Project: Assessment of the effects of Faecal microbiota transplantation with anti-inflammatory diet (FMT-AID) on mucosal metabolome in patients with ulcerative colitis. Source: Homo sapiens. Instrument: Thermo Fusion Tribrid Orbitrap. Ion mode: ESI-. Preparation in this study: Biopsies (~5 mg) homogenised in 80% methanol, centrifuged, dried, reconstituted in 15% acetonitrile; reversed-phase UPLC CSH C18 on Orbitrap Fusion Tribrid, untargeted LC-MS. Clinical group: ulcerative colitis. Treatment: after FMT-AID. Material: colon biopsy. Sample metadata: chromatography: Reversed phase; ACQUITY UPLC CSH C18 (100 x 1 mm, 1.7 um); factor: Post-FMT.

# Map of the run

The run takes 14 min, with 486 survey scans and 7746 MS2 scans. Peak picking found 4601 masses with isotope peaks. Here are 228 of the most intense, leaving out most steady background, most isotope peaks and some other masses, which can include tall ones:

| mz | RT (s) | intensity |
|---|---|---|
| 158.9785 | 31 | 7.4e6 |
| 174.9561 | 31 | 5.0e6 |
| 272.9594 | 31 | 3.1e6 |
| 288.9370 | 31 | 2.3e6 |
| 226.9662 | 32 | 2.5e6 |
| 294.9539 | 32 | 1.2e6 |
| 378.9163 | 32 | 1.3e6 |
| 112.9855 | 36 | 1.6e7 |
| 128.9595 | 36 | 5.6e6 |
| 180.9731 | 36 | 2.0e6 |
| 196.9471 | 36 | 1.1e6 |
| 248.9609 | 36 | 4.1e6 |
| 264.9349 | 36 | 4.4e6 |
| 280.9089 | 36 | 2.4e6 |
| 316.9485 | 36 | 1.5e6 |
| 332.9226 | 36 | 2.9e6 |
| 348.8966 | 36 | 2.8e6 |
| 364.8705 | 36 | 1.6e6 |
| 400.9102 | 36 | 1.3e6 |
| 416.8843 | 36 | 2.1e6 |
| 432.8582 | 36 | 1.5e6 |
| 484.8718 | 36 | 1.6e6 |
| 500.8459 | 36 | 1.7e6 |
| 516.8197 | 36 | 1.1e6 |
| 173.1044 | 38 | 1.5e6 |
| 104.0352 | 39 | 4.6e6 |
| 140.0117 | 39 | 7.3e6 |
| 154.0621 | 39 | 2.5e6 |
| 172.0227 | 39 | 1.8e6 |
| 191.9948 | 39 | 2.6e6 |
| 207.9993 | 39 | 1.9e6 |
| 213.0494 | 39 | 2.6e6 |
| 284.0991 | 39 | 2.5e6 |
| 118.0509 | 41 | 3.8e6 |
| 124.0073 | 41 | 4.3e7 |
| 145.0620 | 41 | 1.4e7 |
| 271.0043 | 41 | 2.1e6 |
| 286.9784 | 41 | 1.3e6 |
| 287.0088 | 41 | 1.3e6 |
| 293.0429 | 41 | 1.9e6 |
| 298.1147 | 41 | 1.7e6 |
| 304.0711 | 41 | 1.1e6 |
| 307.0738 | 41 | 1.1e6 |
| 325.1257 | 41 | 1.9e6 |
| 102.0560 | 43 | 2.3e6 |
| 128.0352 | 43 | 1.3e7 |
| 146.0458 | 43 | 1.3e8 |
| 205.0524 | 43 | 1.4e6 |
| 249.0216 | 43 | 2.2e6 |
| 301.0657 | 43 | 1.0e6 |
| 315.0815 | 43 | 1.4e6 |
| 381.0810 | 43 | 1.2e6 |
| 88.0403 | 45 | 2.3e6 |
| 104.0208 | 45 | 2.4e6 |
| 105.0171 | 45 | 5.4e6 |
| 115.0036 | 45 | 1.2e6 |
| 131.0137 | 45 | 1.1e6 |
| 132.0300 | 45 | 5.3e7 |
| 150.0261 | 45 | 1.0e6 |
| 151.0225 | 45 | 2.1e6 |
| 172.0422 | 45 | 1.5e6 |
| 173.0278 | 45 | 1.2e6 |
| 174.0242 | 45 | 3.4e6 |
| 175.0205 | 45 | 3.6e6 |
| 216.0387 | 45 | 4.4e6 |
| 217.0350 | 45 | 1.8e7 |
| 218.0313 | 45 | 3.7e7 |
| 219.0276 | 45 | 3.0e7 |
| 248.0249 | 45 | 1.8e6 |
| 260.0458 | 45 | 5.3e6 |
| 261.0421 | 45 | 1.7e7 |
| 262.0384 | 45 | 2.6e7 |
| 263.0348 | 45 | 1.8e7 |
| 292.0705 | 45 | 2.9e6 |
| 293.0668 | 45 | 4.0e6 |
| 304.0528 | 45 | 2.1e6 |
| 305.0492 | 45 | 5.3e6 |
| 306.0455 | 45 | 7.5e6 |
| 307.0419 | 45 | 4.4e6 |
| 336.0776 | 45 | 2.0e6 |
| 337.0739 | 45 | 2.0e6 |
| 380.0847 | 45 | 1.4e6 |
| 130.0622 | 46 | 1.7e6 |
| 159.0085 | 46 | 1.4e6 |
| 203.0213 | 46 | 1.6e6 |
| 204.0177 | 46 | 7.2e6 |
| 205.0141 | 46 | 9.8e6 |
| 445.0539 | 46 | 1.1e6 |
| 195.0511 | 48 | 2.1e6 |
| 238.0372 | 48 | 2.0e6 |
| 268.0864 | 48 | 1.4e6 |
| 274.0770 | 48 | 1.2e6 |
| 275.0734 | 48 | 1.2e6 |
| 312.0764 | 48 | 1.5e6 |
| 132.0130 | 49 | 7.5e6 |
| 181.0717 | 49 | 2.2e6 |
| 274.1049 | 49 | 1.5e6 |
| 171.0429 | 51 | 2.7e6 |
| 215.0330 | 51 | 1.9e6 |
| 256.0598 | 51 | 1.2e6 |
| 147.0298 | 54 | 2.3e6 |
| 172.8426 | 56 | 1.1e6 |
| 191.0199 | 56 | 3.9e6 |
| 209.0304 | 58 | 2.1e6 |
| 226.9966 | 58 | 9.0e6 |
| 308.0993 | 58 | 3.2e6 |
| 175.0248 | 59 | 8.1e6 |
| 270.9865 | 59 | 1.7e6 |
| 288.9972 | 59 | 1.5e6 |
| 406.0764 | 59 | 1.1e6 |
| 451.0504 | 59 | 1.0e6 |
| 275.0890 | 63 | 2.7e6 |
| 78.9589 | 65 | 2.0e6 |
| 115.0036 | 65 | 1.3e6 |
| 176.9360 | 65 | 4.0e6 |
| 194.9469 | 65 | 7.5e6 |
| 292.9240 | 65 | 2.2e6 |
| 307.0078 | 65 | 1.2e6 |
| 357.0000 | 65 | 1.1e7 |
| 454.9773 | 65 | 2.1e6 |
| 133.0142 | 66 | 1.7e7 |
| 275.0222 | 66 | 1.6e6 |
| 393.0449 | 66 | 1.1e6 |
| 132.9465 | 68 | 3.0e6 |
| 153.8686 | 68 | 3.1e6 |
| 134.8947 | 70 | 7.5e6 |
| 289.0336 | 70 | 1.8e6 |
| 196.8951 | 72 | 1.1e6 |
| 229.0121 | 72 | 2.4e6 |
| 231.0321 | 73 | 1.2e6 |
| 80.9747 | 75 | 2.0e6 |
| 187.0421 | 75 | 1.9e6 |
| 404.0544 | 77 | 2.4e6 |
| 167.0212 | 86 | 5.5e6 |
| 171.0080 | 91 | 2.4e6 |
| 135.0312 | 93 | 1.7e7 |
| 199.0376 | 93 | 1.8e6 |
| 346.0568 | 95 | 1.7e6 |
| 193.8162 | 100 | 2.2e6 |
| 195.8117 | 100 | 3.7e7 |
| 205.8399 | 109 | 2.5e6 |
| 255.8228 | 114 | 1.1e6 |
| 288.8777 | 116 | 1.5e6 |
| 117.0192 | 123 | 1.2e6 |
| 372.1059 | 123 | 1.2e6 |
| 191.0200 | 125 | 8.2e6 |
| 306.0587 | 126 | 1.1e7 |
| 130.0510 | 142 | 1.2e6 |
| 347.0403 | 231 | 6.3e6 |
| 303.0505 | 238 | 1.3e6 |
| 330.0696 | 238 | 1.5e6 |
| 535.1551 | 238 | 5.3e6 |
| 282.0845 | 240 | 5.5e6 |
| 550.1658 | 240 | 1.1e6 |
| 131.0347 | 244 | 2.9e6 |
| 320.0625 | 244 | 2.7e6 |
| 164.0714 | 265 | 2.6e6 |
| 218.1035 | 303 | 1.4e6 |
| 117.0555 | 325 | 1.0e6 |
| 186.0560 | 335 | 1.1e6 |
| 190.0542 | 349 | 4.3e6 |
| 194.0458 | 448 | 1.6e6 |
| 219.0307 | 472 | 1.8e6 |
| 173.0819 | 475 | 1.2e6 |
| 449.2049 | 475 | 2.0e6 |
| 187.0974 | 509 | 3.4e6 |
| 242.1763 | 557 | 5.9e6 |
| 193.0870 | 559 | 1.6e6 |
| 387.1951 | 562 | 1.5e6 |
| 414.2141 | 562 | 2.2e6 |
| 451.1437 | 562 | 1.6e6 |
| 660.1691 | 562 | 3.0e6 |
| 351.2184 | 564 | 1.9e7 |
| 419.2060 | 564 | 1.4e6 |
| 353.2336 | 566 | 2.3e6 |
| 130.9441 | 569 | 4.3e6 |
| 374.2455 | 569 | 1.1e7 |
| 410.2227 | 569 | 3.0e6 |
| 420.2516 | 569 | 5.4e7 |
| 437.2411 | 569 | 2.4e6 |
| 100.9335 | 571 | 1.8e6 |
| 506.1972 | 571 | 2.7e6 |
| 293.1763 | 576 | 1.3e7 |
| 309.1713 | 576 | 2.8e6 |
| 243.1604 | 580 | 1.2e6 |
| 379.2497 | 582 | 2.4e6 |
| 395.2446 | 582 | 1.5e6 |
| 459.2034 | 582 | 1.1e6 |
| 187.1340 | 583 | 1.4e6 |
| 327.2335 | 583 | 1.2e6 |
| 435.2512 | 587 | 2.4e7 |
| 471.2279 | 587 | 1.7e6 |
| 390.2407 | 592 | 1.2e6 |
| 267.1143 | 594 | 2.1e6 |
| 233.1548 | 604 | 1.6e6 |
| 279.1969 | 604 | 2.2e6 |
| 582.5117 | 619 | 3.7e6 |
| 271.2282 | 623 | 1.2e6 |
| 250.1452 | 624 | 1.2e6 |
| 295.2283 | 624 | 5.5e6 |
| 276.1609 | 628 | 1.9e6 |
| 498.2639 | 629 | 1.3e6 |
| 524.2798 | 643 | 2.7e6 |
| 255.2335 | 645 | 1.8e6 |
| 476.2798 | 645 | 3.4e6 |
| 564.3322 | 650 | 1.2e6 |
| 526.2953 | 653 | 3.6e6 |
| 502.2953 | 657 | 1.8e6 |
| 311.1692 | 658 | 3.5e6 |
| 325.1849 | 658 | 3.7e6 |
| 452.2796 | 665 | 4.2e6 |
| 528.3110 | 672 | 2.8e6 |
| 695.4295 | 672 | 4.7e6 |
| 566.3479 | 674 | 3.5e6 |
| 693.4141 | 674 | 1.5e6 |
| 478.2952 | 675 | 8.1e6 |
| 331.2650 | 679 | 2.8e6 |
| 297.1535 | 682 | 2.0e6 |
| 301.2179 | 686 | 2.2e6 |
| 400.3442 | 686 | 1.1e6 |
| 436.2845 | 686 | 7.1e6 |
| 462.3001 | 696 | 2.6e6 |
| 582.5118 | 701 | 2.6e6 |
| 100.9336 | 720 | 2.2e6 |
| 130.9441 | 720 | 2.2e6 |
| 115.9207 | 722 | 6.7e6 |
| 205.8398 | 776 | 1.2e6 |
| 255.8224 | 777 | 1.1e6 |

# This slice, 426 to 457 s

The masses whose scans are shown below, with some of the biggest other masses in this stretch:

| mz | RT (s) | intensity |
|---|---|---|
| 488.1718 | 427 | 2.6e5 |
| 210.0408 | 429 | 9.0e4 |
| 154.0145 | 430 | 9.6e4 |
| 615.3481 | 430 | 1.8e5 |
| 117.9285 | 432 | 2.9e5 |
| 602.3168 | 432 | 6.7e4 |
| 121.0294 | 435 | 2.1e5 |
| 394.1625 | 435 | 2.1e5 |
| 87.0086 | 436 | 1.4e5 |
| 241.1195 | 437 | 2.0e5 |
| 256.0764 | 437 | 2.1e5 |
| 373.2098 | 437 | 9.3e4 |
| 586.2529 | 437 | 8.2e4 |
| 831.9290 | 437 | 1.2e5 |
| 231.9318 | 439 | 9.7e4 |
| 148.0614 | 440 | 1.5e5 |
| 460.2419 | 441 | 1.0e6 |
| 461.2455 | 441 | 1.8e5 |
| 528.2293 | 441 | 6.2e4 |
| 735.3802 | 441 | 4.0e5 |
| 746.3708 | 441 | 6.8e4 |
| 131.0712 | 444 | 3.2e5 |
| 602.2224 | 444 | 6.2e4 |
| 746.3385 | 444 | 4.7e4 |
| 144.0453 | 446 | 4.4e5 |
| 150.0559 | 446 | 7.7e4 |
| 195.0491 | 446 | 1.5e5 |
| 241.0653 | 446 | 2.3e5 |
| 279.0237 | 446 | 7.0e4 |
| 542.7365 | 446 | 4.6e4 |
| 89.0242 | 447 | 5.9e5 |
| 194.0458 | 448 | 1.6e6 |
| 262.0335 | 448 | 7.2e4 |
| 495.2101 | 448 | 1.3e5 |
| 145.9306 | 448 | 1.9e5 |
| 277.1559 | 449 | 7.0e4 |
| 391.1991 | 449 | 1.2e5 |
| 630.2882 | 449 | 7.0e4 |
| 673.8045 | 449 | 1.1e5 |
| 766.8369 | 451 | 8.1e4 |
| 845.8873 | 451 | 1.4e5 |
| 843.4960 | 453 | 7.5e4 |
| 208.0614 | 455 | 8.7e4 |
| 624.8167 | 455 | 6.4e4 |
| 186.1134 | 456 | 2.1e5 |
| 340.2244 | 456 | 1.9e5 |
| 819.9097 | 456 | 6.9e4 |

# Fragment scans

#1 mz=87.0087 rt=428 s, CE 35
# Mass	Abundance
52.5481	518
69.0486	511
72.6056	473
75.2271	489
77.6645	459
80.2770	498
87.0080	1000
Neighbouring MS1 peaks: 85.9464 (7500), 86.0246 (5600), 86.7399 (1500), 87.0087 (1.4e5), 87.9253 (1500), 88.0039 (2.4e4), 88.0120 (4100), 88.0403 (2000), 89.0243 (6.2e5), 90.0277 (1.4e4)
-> Tentative composition C3H3O3-. This scan alone may not settle the call. Much of the strong signal is not assigned to this ion.

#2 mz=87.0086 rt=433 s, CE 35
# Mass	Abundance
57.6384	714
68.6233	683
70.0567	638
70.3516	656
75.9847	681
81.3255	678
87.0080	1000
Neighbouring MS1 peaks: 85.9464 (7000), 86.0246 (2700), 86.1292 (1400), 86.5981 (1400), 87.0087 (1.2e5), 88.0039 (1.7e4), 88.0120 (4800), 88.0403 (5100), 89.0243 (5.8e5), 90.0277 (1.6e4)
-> Tentative composition C3H3O3-. This scan alone may not settle the call. Much of the strong signal is not assigned to this ion.

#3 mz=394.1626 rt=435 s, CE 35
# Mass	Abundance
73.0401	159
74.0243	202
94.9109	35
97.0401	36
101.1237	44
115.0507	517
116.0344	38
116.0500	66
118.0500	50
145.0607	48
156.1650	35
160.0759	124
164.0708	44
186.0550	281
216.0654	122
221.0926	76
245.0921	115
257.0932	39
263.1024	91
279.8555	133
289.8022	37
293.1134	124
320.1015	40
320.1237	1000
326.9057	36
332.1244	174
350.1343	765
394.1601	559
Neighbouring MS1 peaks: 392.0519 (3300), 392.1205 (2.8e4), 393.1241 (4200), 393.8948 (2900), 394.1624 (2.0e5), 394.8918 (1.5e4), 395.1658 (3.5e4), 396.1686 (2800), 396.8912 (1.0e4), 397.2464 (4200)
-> The ion is C18H24N3O7-.
Peaks: 73.0401: C2H5N2O- | 74.0243: C2H4NO2- | 115.0507: C4H7N2O2- | 116.0500: C8H6N- | 118.0500: C4H8NO3- | 145.0607: C5H9N2O3- | 160.0759: C10H10NO- | 164.0708: C9H10NO2- | 186.0550: C11H8NO2- | 216.0654: C12H10NO3- | 221.0926: C11H13N2O3- | 245.0921: C13H13N2O3- | 263.1024: C13H15N2O4- | 293.1134: C14H17N2O5- | 320.1237: C15H18N3O5- loss of C3H6O2 | 332.1244: C16H18N3O5- loss of C2H6O2 | 350.1343: C16H20N3O6- loss of C2H4O | 394.1601: C18H24N3O7- (precursor)

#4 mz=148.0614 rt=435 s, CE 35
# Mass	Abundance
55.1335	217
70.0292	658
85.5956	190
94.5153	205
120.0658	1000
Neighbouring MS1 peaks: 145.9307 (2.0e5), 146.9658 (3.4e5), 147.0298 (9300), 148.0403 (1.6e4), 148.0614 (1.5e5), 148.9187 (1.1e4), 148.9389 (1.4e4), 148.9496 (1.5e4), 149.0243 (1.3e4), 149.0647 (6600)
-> Tentative composition C5H10NO4-.
Peaks: 70.0292: C3H4NO- loss of C2H6O3 | 120.0658: C4H10NO3- loss of CO
Ranked candidates for C5H11NO4 [M-H]-: 19% N-[1,3-dihydroxy-2-(hydroxymethyl)propan-2-yl]formamide, O=CNC(CO)(CO)CO | 4% N-(2,3,4-trihydroxybutyl)formamide, O=CNCC(O)C(O)CO | 77% not listed

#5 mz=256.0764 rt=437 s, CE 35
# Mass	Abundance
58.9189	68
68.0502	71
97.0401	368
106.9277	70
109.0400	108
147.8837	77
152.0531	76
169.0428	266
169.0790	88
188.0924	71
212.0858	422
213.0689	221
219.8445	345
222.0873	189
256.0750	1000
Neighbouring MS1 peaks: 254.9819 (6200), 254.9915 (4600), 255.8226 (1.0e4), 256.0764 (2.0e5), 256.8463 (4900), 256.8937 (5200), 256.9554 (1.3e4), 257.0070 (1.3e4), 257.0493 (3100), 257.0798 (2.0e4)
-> [M-H]- of C10H15N3O3S; best candidate, uncertain: N=C(CCCC1SCC2NC(=O)NC21)C(=O)O. Likely class: Biotin and derivatives.
Peaks: 68.0502: C4H6N- | 97.0401: C4H5N2O- | 109.0400: C5H5N2O- | 152.0531: C8H10NS- | 169.0428: C7H9N2OS- loss of C3H5NO2 | 169.0790: C8H13N2S- loss of C2HNO3 | 212.0858: C9H14N3OS- loss of CO2 | 213.0689: C9H13N2O2S- loss of HNCO | 222.0873: C10H12N3O3- loss of H2S | 256.0750: C10H14N3O3S- (precursor)
Ranked candidates for C10H15N3O3S [M-H]-: 53% N=C(CCCC1SCC2NC(=O)NC21)C(=O)O | 3% N=C1SC(CCCCC(=O)O)C2NC(=O)NC12 | 44% not listed

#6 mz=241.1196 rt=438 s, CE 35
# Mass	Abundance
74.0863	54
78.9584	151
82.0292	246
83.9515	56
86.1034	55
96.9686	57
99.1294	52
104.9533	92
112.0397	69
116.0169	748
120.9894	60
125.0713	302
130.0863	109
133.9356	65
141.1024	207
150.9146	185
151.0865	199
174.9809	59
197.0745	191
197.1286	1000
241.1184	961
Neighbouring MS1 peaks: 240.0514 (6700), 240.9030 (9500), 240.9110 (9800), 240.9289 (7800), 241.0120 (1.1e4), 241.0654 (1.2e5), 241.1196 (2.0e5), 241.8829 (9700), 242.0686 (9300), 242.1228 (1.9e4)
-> C11H17N2O4-; most likely C11H18N2O4 as [M-H]-. No structure assigned.
Peaks: 82.0292: C4H4NO- | 112.0397: C5H6NO2- | 125.0713: C6H9N2O- | 130.0863: C6H12NO2- | 141.1024: C7H13N2O- | 151.0865: C8H11N2O- loss of C3H6O3 | 197.1286: C10H17N2O2- loss of CO2 | 241.1184: C11H17N2O4- (precursor)
Ranked candidates for C11H18N2O4 [M-H]-: 35% Pyroglutamylleucine, CC(C)CC(NC(=O)C1CCC(=O)N1)C(=O)O | 5% PyroglutamylIsoleucine, CCC(C)C(NC(=O)C1CCC(=O)N1)C(=O)O | 60% not listed

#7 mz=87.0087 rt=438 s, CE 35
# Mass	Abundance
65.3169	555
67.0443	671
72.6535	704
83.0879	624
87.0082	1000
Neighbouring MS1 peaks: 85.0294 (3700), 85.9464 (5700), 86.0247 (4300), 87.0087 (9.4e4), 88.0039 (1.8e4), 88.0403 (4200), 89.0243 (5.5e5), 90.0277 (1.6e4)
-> The ion is C3H3O3-. May be an in-source fragment. Much of the strong signal is not assigned to this ion.

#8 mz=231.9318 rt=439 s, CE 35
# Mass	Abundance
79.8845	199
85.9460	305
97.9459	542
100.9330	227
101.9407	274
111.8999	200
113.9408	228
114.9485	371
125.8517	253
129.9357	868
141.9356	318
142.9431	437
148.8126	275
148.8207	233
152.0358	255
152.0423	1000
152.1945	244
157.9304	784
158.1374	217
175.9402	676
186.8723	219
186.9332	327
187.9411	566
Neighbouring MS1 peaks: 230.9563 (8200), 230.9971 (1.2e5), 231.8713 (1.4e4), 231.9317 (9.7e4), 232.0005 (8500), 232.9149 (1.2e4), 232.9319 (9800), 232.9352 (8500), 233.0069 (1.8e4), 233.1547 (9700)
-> Likely inorganic or metal-containing ion.

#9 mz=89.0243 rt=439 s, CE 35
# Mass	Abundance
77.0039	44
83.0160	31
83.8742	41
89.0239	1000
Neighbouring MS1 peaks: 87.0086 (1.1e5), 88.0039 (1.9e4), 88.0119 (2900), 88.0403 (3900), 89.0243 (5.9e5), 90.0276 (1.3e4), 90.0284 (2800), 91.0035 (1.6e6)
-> The ion is C3H5O3-. This scan alone may not settle the call.

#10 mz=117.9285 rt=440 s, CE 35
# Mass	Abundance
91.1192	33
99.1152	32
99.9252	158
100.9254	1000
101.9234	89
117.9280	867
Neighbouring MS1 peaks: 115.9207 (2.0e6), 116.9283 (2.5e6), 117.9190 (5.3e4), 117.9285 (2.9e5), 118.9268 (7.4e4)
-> Likely inorganic or metal-containing ion. This scan alone may not settle the call.

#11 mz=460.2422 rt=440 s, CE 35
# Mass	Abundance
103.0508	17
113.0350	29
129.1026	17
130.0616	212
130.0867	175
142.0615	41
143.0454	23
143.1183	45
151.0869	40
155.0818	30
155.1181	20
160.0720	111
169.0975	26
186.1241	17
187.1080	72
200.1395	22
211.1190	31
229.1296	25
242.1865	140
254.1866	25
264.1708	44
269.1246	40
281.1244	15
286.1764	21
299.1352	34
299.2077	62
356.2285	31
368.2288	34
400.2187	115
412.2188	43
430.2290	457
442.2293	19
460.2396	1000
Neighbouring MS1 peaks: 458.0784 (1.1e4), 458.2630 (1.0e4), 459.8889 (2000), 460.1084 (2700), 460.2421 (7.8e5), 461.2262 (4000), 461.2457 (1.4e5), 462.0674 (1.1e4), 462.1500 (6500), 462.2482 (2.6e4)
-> The ion is C19H34N5O8-. Likely class: Polypeptides.
Peaks: 113.0350: C4H5N2O2- | 130.0616: C4H8N3O2- | 130.0867: C6H12NO2- | 142.0615: C5H8N3O2- | 143.0454: C5H7N2O3- | 143.1183: C7H15N2O- | 151.0869: C8H11N2O- | 155.0818: C7H11N2O2- | 155.1181: C8H15N2O- | 160.0720: C5H10N3O3- | 169.0975: C8H13N2O2- | 187.1080: C8H15N2O3- | 200.1395: C9H18N3O2- | 211.1190: C9H15N4O2- | 229.1296: C9H17N4O3- | 242.1865: C12H24N3O2- | 254.1866: C13H24N3O2- | 264.1708: C14H22N3O2- | 269.1246: C11H17N4O4- | 286.1764: C13H24N3O4- | 299.1352: C12H19N4O5- | 299.2077: C14H27N4O3- | 368.2288: C17H30N5O4- loss of C2H4O4 | 400.2187: C17H30N5O6- loss of C2H4O2 | 412.2188: C18H30N5O6- loss of CH4O2 | 430.2290: C18H32N5O7- loss of CH2O | 442.2293: C19H32N5O7- loss of H2O | 460.2396: C19H34N5O8- (precursor)

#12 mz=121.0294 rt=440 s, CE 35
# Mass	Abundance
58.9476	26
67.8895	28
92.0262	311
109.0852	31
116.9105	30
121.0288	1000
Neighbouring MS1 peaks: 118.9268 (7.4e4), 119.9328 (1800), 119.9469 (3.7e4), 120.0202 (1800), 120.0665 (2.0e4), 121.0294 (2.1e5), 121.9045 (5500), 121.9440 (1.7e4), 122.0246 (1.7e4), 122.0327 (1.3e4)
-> C7H5O2-; most likely C7H6O2 as [M-H]-. No structure assigned.
Peaks: 92.0262: C6H4O-• | 121.0288: C7H5O2- (precursor)

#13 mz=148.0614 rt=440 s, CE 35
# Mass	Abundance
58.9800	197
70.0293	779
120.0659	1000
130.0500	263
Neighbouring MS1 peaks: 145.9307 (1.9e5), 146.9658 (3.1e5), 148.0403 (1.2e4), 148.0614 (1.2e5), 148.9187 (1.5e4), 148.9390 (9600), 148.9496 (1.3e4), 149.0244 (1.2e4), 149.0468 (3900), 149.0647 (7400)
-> Tentative composition C5H10NO4-.
Peaks: 70.0293: C3H4NO- loss of C2H6O3 | 120.0659: C4H10NO3- loss of CO | 130.0500: C5H8NO3- loss of H2O
Ranked candidates for C5H11NO4 [M-H]-: 36% N-[1,3-dihydroxy-2-(hydroxymethyl)propan-2-yl]formamide, O=CNC(CO)(CO)CO | 10% N-(2,3,4-trihydroxybutyl)formamide, O=CNCC(O)C(O)CO | 4% N-(1,3,4-trihydroxybutan-2-yl)formamide, O=CNC(CO)C(O)CO | 50% not listed

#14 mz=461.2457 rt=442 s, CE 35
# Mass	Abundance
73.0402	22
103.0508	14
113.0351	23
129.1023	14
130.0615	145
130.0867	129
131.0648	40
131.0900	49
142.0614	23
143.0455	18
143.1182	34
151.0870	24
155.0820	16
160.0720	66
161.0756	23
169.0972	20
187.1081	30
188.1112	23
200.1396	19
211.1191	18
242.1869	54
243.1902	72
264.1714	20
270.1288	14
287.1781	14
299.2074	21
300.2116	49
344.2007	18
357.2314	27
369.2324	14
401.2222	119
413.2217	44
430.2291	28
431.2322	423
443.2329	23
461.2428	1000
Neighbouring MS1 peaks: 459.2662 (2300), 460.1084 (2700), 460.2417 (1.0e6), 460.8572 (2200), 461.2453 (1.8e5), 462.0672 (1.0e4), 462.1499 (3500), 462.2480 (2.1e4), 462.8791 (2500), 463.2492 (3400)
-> The ion is C19H34N5O8-. The selected precursor is its M+1 isotope peak.

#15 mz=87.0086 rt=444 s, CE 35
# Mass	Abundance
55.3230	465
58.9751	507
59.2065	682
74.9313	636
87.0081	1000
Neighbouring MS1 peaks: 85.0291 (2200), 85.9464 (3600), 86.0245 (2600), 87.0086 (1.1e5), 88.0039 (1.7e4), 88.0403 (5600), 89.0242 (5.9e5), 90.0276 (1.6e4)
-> The ion is C3H3O3-. May be an in-source fragment. Much of the strong signal is not assigned to this ion.

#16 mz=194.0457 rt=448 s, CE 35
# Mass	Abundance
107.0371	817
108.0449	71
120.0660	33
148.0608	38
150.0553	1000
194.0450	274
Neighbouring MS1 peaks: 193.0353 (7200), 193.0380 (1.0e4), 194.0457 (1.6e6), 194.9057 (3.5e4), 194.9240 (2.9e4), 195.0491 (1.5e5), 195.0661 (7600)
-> Best structure, with high confidence: N-Acetyl Mesalazine, CC(=O)Nc1ccc(O)c(C(=O)O)c1 (C9H9NO4, [M-H]-).
Peaks: 107.0371: C6H5NO-• | 108.0449: C6H6NO- loss of C3H2O3 | 150.0553: C8H8NO2- loss of CO2 | 194.0450: C9H8NO4- (precursor)
Ranked candidates for C9H9NO4 [M-H]-: 96% N-Acetyl Mesalazine, CC(=O)Nc1ccc(O)c(C(=O)O)c1 | 4% not listed

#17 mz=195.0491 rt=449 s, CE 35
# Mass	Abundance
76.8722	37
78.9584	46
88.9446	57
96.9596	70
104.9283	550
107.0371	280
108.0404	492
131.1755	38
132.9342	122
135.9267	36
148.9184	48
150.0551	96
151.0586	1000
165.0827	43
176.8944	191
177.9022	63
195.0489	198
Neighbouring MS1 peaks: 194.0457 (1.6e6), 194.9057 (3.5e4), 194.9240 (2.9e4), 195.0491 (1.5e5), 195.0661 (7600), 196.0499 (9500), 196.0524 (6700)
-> Tentative composition C9H8NO4-. The selected precursor is its M+1 isotope peak.

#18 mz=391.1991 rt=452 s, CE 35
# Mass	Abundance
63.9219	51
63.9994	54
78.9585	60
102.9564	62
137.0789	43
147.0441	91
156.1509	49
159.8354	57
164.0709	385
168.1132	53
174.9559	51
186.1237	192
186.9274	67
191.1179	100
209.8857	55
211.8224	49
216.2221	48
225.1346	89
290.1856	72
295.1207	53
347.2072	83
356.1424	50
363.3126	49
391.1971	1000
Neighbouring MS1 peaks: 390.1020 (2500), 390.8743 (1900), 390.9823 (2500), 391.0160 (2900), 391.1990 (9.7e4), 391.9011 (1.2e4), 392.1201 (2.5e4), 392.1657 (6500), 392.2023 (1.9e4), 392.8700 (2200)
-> Tentative composition C19H27N4O5-.
Peaks: 147.0441: C9H7O2- | 164.0709: C9H10NO2- | 168.1132: C8H14N3O- | 186.1237: C8H16N3O2- | 191.1179: C11H15N2O- | 225.1346: C10H17N4O2- | 290.1856: C16H24N3O2- | 295.1207: C18H17NO3-• | 347.2072: C18H27N4O3- loss of CO2 | 391.1971: C19H27N4O5- (precursor)

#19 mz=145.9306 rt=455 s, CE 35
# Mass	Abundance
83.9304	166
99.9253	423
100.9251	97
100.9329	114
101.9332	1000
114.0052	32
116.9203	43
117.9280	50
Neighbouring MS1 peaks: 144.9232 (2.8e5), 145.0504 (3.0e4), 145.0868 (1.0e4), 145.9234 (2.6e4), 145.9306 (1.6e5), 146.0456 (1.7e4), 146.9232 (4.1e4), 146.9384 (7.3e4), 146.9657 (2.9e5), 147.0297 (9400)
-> Likely inorganic or metal-containing ion.

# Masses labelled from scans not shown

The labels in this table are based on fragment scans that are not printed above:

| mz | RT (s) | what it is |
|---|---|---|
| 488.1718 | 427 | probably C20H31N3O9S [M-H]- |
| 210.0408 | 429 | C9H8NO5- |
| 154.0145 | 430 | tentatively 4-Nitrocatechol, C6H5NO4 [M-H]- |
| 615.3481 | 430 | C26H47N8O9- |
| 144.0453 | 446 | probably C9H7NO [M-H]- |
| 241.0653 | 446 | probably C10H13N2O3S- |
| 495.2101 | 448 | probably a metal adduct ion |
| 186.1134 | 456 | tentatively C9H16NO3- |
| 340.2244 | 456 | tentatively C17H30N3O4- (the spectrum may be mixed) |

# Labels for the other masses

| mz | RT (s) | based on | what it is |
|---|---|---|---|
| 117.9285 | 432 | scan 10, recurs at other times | probably an inorganic or metal-containing ion (perhaps background, or a peak's tail) |
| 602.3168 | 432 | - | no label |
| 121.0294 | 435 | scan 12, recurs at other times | probably C7H6O2 [M-H]- (perhaps background, or a peak's tail) |
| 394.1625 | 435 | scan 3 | C18H24N3O7- |
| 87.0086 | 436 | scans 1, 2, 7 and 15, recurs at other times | tentatively C3H3O3- (the spectrum may be mixed) (perhaps background, or a peak's tail) |
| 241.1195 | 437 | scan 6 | probably C11H18N2O4 [M-H]- |
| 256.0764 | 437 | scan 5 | tentatively N=C(CCCC1SCC2NC(=O)NC21)C(=O)O, C10H15N3O3S [M-H]- |
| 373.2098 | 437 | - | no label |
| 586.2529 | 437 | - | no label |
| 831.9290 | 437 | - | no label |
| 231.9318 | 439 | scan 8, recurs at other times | probably an inorganic or metal-containing ion (perhaps background, or a peak's tail) |
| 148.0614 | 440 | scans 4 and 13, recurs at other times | tentatively C5H10NO4- (perhaps background, or a peak's tail) |
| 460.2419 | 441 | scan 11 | C19H34N5O8- |
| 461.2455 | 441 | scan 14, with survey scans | probably an isotope peak of 460.2419 |
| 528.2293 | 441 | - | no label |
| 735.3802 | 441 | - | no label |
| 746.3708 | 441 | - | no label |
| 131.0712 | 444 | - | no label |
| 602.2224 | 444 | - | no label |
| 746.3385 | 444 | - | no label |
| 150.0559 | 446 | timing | probably an in-source fragment of the molecule that gives 194.0458 (N-Acetyl Mesalazine) |
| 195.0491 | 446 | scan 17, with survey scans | probably an isotope peak of 194.0458 |
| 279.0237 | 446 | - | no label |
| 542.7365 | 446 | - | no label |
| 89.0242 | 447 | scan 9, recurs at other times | probably C3H5O3- (perhaps background, or a peak's tail) |
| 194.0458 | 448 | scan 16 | N-Acetyl Mesalazine, C9H9NO4 [M-H]- |
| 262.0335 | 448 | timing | probably [M-H+HCOONa]- of the molecule that gives 194.0458 (N-Acetyl Mesalazine) |
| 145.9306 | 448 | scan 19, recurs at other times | probably an inorganic or metal-containing ion (perhaps background, or a peak's tail) |
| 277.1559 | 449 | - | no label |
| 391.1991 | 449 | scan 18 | tentatively C19H27N4O5- |
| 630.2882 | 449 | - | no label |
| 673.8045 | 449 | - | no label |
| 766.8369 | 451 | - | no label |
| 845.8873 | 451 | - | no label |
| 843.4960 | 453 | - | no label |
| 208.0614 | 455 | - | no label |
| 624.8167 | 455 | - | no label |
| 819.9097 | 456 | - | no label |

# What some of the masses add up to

- At 448 s, 3 masses probably come from one molecule, N-Acetyl Mesalazine (C9H9NO4): 194.0458 [M-H]-, 262.0335 [M-H+HCOONa]- and 150.0559 fragment.